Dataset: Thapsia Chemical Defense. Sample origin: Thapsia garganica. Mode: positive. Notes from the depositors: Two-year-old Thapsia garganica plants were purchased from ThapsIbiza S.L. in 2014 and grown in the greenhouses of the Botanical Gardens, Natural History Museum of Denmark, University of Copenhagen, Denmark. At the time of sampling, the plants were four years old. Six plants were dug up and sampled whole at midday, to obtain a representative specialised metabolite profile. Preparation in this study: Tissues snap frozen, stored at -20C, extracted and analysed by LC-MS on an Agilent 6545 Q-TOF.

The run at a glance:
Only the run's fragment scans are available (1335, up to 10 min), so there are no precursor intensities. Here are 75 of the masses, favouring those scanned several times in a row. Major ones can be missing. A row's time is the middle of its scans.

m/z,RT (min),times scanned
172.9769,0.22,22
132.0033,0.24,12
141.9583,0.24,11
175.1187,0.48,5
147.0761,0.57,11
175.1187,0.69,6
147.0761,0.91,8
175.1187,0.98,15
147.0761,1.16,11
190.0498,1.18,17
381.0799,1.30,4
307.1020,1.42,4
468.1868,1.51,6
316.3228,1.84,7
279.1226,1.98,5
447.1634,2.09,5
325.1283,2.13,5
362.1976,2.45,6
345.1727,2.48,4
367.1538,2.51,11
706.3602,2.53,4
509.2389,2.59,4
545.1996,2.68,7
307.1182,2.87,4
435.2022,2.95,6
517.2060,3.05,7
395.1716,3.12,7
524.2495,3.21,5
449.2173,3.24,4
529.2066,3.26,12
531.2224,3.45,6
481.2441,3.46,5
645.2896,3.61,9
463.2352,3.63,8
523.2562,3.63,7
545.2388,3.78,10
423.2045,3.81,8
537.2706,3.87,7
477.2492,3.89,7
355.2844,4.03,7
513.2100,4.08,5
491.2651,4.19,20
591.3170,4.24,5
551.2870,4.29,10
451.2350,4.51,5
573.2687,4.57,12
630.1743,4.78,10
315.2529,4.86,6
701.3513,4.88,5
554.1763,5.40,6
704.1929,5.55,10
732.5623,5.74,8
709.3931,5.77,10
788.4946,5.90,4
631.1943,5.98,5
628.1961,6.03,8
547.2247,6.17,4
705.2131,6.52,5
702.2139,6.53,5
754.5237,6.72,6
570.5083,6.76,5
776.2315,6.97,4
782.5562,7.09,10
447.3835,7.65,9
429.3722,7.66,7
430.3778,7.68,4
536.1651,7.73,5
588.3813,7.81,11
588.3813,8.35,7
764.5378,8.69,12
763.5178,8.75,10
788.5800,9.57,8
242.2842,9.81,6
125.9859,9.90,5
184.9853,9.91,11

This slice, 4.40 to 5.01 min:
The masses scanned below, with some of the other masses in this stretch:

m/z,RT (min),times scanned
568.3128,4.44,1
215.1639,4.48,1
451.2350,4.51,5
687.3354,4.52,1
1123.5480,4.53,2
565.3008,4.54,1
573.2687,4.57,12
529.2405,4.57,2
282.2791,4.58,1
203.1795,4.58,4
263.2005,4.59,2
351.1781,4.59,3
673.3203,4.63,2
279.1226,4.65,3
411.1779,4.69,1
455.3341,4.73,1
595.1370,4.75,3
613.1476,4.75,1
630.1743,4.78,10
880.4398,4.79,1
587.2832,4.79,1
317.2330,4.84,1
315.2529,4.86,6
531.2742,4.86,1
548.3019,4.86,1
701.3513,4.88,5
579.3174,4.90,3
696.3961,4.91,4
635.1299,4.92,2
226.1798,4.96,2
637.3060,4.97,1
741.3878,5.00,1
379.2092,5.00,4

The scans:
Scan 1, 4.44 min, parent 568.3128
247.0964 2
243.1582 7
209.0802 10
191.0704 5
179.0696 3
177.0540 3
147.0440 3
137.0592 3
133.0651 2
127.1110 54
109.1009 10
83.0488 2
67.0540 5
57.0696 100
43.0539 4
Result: C29H46NO10+; most likely C29H42O10 as [M+NH4]+. No structure assigned.
Possible structures for C29H42O10 [M+NH4]+ (probability): 35% Neohelmanthicin B, CC=C(C)C(=O)OC(c1cc(OC)c2c(c1)OCO2)C(C)OC(=O)C(C)(O)C(C)OC(=O)CCCCCCC; 65% not listed
Peak formulas, by exact mass: m/z 243.1582 C13H23O4+; m/z 209.0802 C11H13O4+; m/z 191.0704 C11H11O3+; m/z 127.1110 C8H15O+; m/z 109.1009 C8H13+; m/z 67.0540 C5H7+; m/z 57.0696 C4H9+

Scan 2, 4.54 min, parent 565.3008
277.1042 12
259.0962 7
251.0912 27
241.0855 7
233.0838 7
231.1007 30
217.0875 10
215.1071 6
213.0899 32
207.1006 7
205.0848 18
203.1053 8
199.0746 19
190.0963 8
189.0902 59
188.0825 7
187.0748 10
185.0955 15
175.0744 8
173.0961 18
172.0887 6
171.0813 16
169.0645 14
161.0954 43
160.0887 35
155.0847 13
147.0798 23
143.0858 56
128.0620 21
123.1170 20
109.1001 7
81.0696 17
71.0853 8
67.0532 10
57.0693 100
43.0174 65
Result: Ion formula C30H45O10+; adduct and structure open.
Peak formulas, by exact mass: m/z 259.0962 C15H15O4+; m/z 251.0912 C13H15O5+; m/z 241.0855 C15H13O3+; m/z 231.1007 C14H15O3+; m/z 215.1071 C14H15O2+; m/z 213.0899 C14H13O2+; m/z 207.1006 C12H15O3+; m/z 205.0848 C12H13O3+; m/z 203.1053 C13H15O2+; m/z 199.0746 C13H11O2+; m/z 189.0902 C12H13O2+; m/z 187.0748 C12H11O2+; m/z 185.0955 C13H13O+; m/z 175.0744 C11H11O2+; m/z 173.0961 C12H13O+; m/z 169.0645 C12H9O+; m/z 161.0954 C11H13O+; m/z 160.0887 C11H12O+•; m/z 155.0847 C12H11+; m/z 147.0798 C10H11O+; m/z 143.0858 C11H11+; m/z 128.0620 C10H8+•; m/z 123.1170 C9H15+; m/z 109.1001 C8H13+; m/z 81.0696 C6H9+; m/z 71.0853 C5H11+; m/z 67.0532 C5H7+; m/z 57.0693 C4H9+; m/z 43.0174 C2H3O+

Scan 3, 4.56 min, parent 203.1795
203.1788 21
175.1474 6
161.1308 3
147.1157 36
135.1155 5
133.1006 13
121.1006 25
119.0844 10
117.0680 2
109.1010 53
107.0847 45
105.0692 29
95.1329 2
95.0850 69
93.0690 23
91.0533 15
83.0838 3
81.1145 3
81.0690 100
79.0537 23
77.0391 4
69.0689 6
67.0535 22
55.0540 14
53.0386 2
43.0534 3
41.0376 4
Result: Ion formula C15H23+; adduct and structure open.
Peak formulas, by exact mass: m/z 203.1788 C15H23+ (precursor); m/z 175.1474 C13H19+; m/z 147.1157 C11H15+; m/z 135.1155 C10H15+; m/z 133.1006 C10H13+; m/z 121.1006 C9H13+; m/z 119.0844 C9H11+; m/z 109.1010 C8H13+; m/z 107.0847 C8H11+; m/z 105.0692 C8H9+; m/z 95.0850 C7H11+; m/z 93.0690 C7H9+; m/z 91.0533 C7H7+; m/z 81.0690 C6H9+; m/z 79.0537 C6H7+; m/z 69.0689 C5H9+; m/z 67.0535 C5H7+; m/z 55.0540 C4H7+

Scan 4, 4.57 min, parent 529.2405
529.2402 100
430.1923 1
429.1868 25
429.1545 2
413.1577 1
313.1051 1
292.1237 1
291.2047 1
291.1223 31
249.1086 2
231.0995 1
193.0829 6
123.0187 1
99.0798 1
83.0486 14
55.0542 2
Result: C27H38NaO9+; most likely C27H38O9 as [M+Na]+. No structure assigned.
Peak formulas, by exact mass: m/z 529.2402 C27H38NaO9+ (precursor); m/z 429.1868 C22H30NaO7+; m/z 291.1223 C16H19O5+; m/z 249.1086 C12H18NaO4+; m/z 193.0829 C9H14NaO3+; m/z 83.0486 C5H7O+; m/z 55.0542 C4H7+

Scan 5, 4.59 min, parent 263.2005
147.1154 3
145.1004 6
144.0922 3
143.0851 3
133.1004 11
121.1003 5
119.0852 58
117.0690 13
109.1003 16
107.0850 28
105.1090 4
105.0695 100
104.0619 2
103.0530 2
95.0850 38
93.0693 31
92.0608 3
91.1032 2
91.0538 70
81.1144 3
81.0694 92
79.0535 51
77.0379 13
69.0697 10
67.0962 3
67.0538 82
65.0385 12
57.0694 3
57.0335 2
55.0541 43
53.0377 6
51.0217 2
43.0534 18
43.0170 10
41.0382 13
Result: Tentatively the lipid FA 17:3;O (C17H28O3, [M+H-H2O]+).
Peak formulas, by exact mass: m/z 145.1004 C11H13+; m/z 133.1004 C10H13+; m/z 121.1003 C9H13+; m/z 119.0852 C9H11+; m/z 117.0690 C9H9+; m/z 109.1003 C8H13+; m/z 107.0850 C8H11+; m/z 105.0695 C8H9+; m/z 95.0850 C7H11+; m/z 93.0693 C7H9+; m/z 91.0538 C7H7+; m/z 81.0694 C6H9+; m/z 79.0535 C6H7+; m/z 77.0379 C6H5+; m/z 69.0697 C5H9+; m/z 67.0538 C5H7+; m/z 65.0385 C5H5+; m/z 55.0541 C4H7+; m/z 53.0377 C4H5+; m/z 43.0534 C3H7+; m/z 43.0170 C2H3O+; m/z 41.0382 C3H5+

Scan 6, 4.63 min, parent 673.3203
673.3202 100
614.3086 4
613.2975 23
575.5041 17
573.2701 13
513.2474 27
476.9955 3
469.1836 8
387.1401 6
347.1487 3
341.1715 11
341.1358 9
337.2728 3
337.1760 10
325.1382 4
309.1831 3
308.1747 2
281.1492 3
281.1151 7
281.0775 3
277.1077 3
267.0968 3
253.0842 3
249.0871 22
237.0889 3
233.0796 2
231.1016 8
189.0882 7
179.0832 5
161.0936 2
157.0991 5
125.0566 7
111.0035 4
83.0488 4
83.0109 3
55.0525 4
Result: Best ion formula, uncertain: C34H50NaO12+.
Peak formulas, by exact mass: m/z 673.3202 C34H50NaO12+ (precursor); m/z 614.3086 C34H46O10+•; m/z 613.2975 C32H46NaO10+; m/z 573.2701 C31H41O10+; m/z 469.1836 C24H30NaO8+; m/z 387.1401 C19H24NaO7+; m/z 347.1487 C19H23O6+; m/z 341.1715 C19H26NaO4+; m/z 337.2728 C21H37O3+; m/z 337.1760 C20H26NaO3+; m/z 281.1492 C17H22NaO2+; m/z 281.0775 C15H14NaO4+; m/z 277.1077 C15H17O5+; m/z 249.0871 C15H14NaO2+; m/z 237.0889 C14H14NaO2+; m/z 233.0796 C13H13O4+; m/z 231.1016 C14H15O3+; m/z 189.0882 C10H14NaO2+; m/z 161.0936 C9H14NaO+; m/z 125.0566 C5H10NaO2+; m/z 83.0488 C5H7O+; m/z 83.0109 C2H4NaO2+

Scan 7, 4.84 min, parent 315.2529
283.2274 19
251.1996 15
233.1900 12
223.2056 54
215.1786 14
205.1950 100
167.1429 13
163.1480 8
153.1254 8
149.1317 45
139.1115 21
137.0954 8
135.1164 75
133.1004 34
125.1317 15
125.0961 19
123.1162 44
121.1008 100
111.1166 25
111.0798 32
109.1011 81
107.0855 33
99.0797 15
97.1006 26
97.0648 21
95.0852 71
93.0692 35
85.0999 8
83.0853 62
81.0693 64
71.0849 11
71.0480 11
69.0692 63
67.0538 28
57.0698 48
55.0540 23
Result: C18H35O4+; most likely C18H34O4 as [M+H]+. No structure assigned.
Peak formulas, by exact mass: m/z 283.2274 C17H31O3+; m/z 251.1996 C16H27O2+; m/z 233.1900 C16H25O+; m/z 223.2056 C15H27O+; m/z 215.1786 C16H23+; m/z 205.1950 C15H25+; m/z 167.1429 C11H19O+; m/z 163.1480 C12H19+; m/z 149.1317 C11H17+; m/z 139.1115 C9H15O+; m/z 137.0954 C9H13O+; m/z 135.1164 C10H15+; m/z 133.1004 C10H13+; m/z 125.1317 C9H17+; m/z 125.0961 C8H13O+; m/z 123.1162 C9H15+; m/z 121.1008 C9H13+; m/z 111.1166 C8H15+; m/z 111.0798 C7H11O+; m/z 109.1011 C8H13+; m/z 107.0855 C8H11+; m/z 99.0797 C6H11O+; m/z 97.1006 C7H13+; m/z 97.0648 C6H9O+; m/z 95.0852 C7H11+; m/z 93.0692 C7H9+; m/z 83.0853 C6H11+; m/z 81.0693 C6H9+; m/z 71.0849 C5H11+; m/z 69.0692 C5H9+; m/z 67.0538 C5H7+; m/z 57.0698 C4H9+; m/z 55.0540 C4H7+

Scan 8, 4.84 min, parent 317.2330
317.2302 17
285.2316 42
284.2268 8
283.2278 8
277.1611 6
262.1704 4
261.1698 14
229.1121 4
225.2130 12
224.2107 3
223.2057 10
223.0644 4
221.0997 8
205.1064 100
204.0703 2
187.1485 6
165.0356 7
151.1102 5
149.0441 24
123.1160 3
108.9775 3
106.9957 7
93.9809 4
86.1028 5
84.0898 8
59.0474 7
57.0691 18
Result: Precursor loses C4H8 to 261.1698. Low-mass fragments fit 57.0691 C4H9+.

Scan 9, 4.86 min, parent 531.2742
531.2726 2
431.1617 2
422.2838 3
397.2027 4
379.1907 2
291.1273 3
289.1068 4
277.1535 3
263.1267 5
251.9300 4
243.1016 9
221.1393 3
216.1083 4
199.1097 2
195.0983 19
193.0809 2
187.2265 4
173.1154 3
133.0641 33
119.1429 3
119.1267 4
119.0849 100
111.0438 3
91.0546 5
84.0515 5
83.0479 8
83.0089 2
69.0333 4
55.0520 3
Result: Best ion formula, uncertain: C33H39O6+. Another ion of the same compound would help confirm this.
Peak formulas, by exact mass: m/z 531.2726 C33H39O6+ (precursor); m/z 263.1267 C15H19O4+; m/z 243.1016 C15H15O3+; m/z 133.0641 C9H9O+; m/z 119.0849 C9H11+; m/z 91.0546 C7H7+; m/z 69.0333 C4H5O+

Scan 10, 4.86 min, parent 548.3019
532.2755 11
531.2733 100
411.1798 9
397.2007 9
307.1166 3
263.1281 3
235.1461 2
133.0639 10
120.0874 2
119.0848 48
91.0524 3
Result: C33H42NO6+; most likely C33H38O6 as [M+NH4]+. No structure assigned.
Peak formulas, by exact mass: m/z 531.2733 C33H39O6+; m/z 411.1798 C24H27O6+; m/z 397.2007 C24H29O5+; m/z 133.0639 C9H9O+; m/z 119.0848 C9H11+

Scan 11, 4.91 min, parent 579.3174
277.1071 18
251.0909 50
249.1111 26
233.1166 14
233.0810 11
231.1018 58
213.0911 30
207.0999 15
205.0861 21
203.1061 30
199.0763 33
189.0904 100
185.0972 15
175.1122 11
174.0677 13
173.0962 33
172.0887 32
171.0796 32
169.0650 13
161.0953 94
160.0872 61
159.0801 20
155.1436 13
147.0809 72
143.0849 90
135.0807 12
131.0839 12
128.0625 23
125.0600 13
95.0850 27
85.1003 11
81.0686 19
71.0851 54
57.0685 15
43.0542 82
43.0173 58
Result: Best ion formula, uncertain: C31H47O10+. This scan alone may not settle the call.
Peak formulas, by exact mass: m/z 277.1071 C15H17O5+; m/z 251.0909 C13H15O5+; m/z 249.1111 C14H17O4+; m/z 233.1166 C14H17O3+; m/z 233.0810 C13H13O4+; m/z 231.1018 C14H15O3+; m/z 213.0911 C14H13O2+; m/z 207.0999 C12H15O3+; m/z 205.0861 C12H13O3+; m/z 203.1061 C13H15O2+; m/z 189.0904 C12H13O2+; m/z 175.1122 C12H15O+; m/z 174.0677 C11H10O2+•; m/z 173.0962 C12H13O+; m/z 172.0887 C12H12O+•; m/z 171.0796 C12H11O+; m/z 169.0650 C12H9O+; m/z 161.0953 C11H13O+; m/z 160.0872 C11H12O+•; m/z 159.0801 C11H11O+; m/z 155.1436 C10H19O+; m/z 147.0809 C10H11O+; m/z 143.0849 C11H11+; m/z 135.0807 C9H11O+; m/z 128.0625 C10H8+•; m/z 125.0600 C7H9O2+; m/z 95.0850 C7H11+; m/z 85.1003 C6H13+; m/z 71.0851 C5H11+; m/z 43.0542 C3H7+; m/z 43.0173 C2H3O+

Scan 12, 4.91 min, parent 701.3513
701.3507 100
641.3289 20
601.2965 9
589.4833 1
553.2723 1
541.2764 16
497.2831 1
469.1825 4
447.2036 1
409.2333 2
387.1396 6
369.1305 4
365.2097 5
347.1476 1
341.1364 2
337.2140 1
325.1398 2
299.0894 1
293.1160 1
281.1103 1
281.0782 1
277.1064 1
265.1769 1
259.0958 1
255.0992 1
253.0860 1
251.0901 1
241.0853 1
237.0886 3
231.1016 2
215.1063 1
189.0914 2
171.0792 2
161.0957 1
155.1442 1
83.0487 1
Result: C36H54NaO12+; most likely C36H54O12 as [M+Na]+. No structure assigned.
Possible structures for C36H54O12 [M+Na]+ (probability): 11% CC=C(C)C(=O)OC1C(C)=C2C(C1OC(=O)CCCCCCCCC)C(C)(OC(C)=O)CC(OC(=O)CCC)C1(O)C2OC(=O)C1(C)O (in silico); 9% CC=C(C)C(=O)OC1C(C)=C2C(C1OC(=O)CCCCCCC)C(C)(OC(=O)CCC)CC(OC(=O)CCC)C1(O)C2OC(=O)C1(C)O; 6% CC=C(C)C(=O)OC1C(C)=C2C(C1OC(=O)CCCCC(C)CC)C(C)(OC(C)=O)CC(OC(=O)C(C)CC)C1(O)C2OC(=O)C1(C)O; 74% not listed
Peak formulas, by exact mass: m/z 701.3507 C36H54NaO12+ (precursor); m/z 641.3289 C34H50NaO10+; m/z 469.1825 C24H30NaO8+; m/z 409.2333 C24H34NaO4+; m/z 387.1396 C19H24NaO7+; m/z 325.1398 C18H22NaO4+; m/z 293.1160 C19H17O3+; m/z 281.0782 C15H14NaO4+; m/z 277.1064 C15H17O5+; m/z 259.0958 C15H15O4+; m/z 255.0992 C14H16NaO3+; m/z 253.0860 C16H13O3+; m/z 237.0886 C14H14NaO2+; m/z 231.1016 C14H15O3+; m/z 215.1063 C14H15O2+; m/z 189.0914 C12H13O2+; m/z 171.0792 C12H11O+; m/z 161.0957 C11H13O+; m/z 83.0487 C5H7O+

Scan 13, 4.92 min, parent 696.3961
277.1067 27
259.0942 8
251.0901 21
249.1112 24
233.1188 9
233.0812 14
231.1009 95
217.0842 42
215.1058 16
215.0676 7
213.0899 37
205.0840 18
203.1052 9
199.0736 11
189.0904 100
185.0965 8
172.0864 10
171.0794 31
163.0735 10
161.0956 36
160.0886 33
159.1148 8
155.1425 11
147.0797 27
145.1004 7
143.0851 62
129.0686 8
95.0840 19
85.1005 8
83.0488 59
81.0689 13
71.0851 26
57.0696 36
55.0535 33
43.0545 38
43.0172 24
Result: Elutes with scan 12, and the two masses fit one molecule, C36H54O12, as [M+Na]+ there and [M+NH4]+ here. [M+NH4]+ of C36H54O12; a weak lead is CC=C(C)C(=O)OC1C(C)=C2C(C1OC(=O)CCCCCCC)C(C)(OC(=O)CCC)CC(OC(=O)CCC)C1(O)C2OC(=O)C1(C)O or something close to it.
Possible structures for C36H54O12 [M+NH4]+ (probability): 23% CC=C(C)C(=O)OC1C(C)=C2C(C1OC(=O)CCCCCCC)C(C)(OC(=O)CCC)CC(OC(=O)CCC)C1(O)C2OC(=O)C1(C)O; 77% not listed
Peak formulas, by exact mass: m/z 277.1067 C15H17O5+; m/z 251.0901 C13H15O5+; m/z 249.1112 C14H17O4+; m/z 233.0812 C13H13O4+; m/z 231.1009 C14H15O3+; m/z 217.0842 C13H13O3+; m/z 215.1058 C14H15O2+; m/z 213.0899 C14H13O2+; m/z 203.1052 C13H15O2+; m/z 189.0904 C12H13O2+; m/z 185.0965 C13H13O+; m/z 171.0794 C12H11O+; m/z 161.0956 C11H13O+; m/z 160.0886 C11H12O+•; m/z 155.1425 C10H19O+; m/z 147.0797 C10H11O+; m/z 145.1004 C11H13+; m/z 143.0851 C11H11+; m/z 129.0686 C10H9+; m/z 85.1005 C6H13+; m/z 83.0488 C5H7O+; m/z 81.0689 C6H9+; m/z 71.0851 C5H11+; m/z 57.0696 C4H9+; m/z 55.0535 C4H7+; m/z 43.0545 C3H7+; m/z 43.0172 C2H3O+

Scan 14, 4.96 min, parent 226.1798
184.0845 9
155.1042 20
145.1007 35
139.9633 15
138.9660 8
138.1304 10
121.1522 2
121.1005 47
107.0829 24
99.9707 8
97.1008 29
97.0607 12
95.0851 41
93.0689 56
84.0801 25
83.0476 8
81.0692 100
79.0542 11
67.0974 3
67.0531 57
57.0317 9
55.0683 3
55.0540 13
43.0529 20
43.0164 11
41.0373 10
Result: Ion formula C13H24NO2+; adduct and structure open.
Peak formulas, by exact mass: m/z 145.1007 C11H13+; m/z 121.1005 C9H13+; m/z 97.1008 C7H13+; m/z 95.0851 C7H11+; m/z 93.0689 C7H9+; m/z 84.0801 C5H10N+; m/z 81.0692 C6H9+; m/z 79.0542 C6H7+; m/z 67.0531 C5H7+; m/z 55.0540 C4H7+

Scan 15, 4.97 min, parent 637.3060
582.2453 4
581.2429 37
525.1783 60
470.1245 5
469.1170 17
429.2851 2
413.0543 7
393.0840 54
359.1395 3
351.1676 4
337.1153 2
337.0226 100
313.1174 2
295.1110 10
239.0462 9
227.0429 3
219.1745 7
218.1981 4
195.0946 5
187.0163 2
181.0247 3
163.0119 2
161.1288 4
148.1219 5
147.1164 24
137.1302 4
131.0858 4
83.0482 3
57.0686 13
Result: [M+H]+ of C33H50O8P2; best candidate, uncertain: CC(C)(C)c1ccc(OP2(=O)OCC3(CO2)COP(=O)(Oc2ccc(C(C)(C)C)cc2C(C)(C)C)OC3)c(C(C)(C)C)c1.
Possible structures for C33H50O8P2 [M+H]+ (probability): 63% CC(C)(C)c1ccc(OP2(=O)OCC3(CO2)COP(=O)(Oc2ccc(C(C)(C)C)cc2C(C)(C)C)OC3)c(C(C)(C)C)c1; 37% not listed
Peak formulas, by exact mass: m/z 581.2429 C29H43O8P2+; m/z 525.1783 C25H35O8P2+; m/z 469.1170 C21H27O8P2+; m/z 413.0543 C17H19O8P2+; m/z 393.0840 C15H23O8P2+; m/z 337.0226 C11H15O8P2+; m/z 295.1110 C22H15O+; m/z 239.0462 C11H12O4P+; m/z 219.1745 C15H23O+; m/z 147.1164 C11H15+

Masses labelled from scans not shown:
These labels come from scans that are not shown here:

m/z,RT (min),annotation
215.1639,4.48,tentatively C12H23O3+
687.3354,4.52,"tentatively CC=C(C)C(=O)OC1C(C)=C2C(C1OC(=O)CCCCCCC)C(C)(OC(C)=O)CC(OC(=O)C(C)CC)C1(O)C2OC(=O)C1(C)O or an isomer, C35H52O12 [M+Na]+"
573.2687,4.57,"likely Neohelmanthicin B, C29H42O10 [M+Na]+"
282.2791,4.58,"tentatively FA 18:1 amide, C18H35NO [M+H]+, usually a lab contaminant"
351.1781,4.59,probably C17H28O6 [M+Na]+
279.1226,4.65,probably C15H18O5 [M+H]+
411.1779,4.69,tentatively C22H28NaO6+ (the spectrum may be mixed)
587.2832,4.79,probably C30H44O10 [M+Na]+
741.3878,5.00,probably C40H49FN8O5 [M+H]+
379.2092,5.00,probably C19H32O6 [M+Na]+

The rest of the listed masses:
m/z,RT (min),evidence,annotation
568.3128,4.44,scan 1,probably C29H42O10 [M+NH4]+
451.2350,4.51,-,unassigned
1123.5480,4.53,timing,probably [2M+Na]+ of the molecule that gives 573.2687 (likely Neohelmanthicin B)
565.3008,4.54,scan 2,C30H45O10+
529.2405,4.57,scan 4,probably C27H38O9 [M+Na]+
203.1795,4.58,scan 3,C15H23+
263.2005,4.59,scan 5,"tentatively FA 17:3;O, C17H28O3 [M+H-H2O]+"
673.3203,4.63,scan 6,tentatively C34H50NaO12+
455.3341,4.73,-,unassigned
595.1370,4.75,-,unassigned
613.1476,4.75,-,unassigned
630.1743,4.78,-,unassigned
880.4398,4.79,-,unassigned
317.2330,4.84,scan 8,unassigned
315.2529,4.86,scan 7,probably C18H34O4 [M+H]+
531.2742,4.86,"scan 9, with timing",probably [M+H]+ of the molecule that gives 548.3019 (C33H38O6)
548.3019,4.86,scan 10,probably C33H38O6 [M+NH4]+
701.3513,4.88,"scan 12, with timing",probably [M+Na]+ of the molecule that gives 696.3961 (C36H54O12)
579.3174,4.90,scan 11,tentatively C31H47O10+
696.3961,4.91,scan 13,"tentatively CC=C(C)C(=O)OC1C(C)=C2C(C1OC(=O)CCCCCCC)C(C)(OC(=O)CCC)CC(OC(=O)CCC)C1(O)C2OC(=O)C1(C)O or an isomer, C36H54O12 [M+NH4]+"
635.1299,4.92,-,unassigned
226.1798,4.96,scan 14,C13H24NO2+
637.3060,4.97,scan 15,"tentatively CC(C)(C)c1ccc(OP2(=O)OCC3(CO2)COP(=O)(Oc2ccc(C(C)(C)C)cc2C(C)(C)C)OC3)c(C(C)(C)C)c1, C33H50O8P2 [M+H]+, usually a lab contaminant"

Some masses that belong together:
- At 4.57 min, 2 masses probably come from one molecule, likely Neohelmanthicin B (C29H42O10): 573.2687 [M+Na]+ and 1123.5480 [2M+Na]+.
- At 4.86 min, 2 masses probably come from one molecule, C33H38O6: 548.3019 [M+NH4]+ and 531.2742 [M+H]+.
- At 4.91 min, 2 masses probably come from one molecule, tentatively CC=C(C)C(=O)OC1C(C)=C2C(C1OC(=O)CCCCCCC)C(C)(OC(=O)CCC)CC(OC(=O)CCC)C1(O)C2OC(=O)C1(C)O or an isomer (C36H54O12): 696.3961 [M+NH4]+ and 701.3513 [M+Na]+.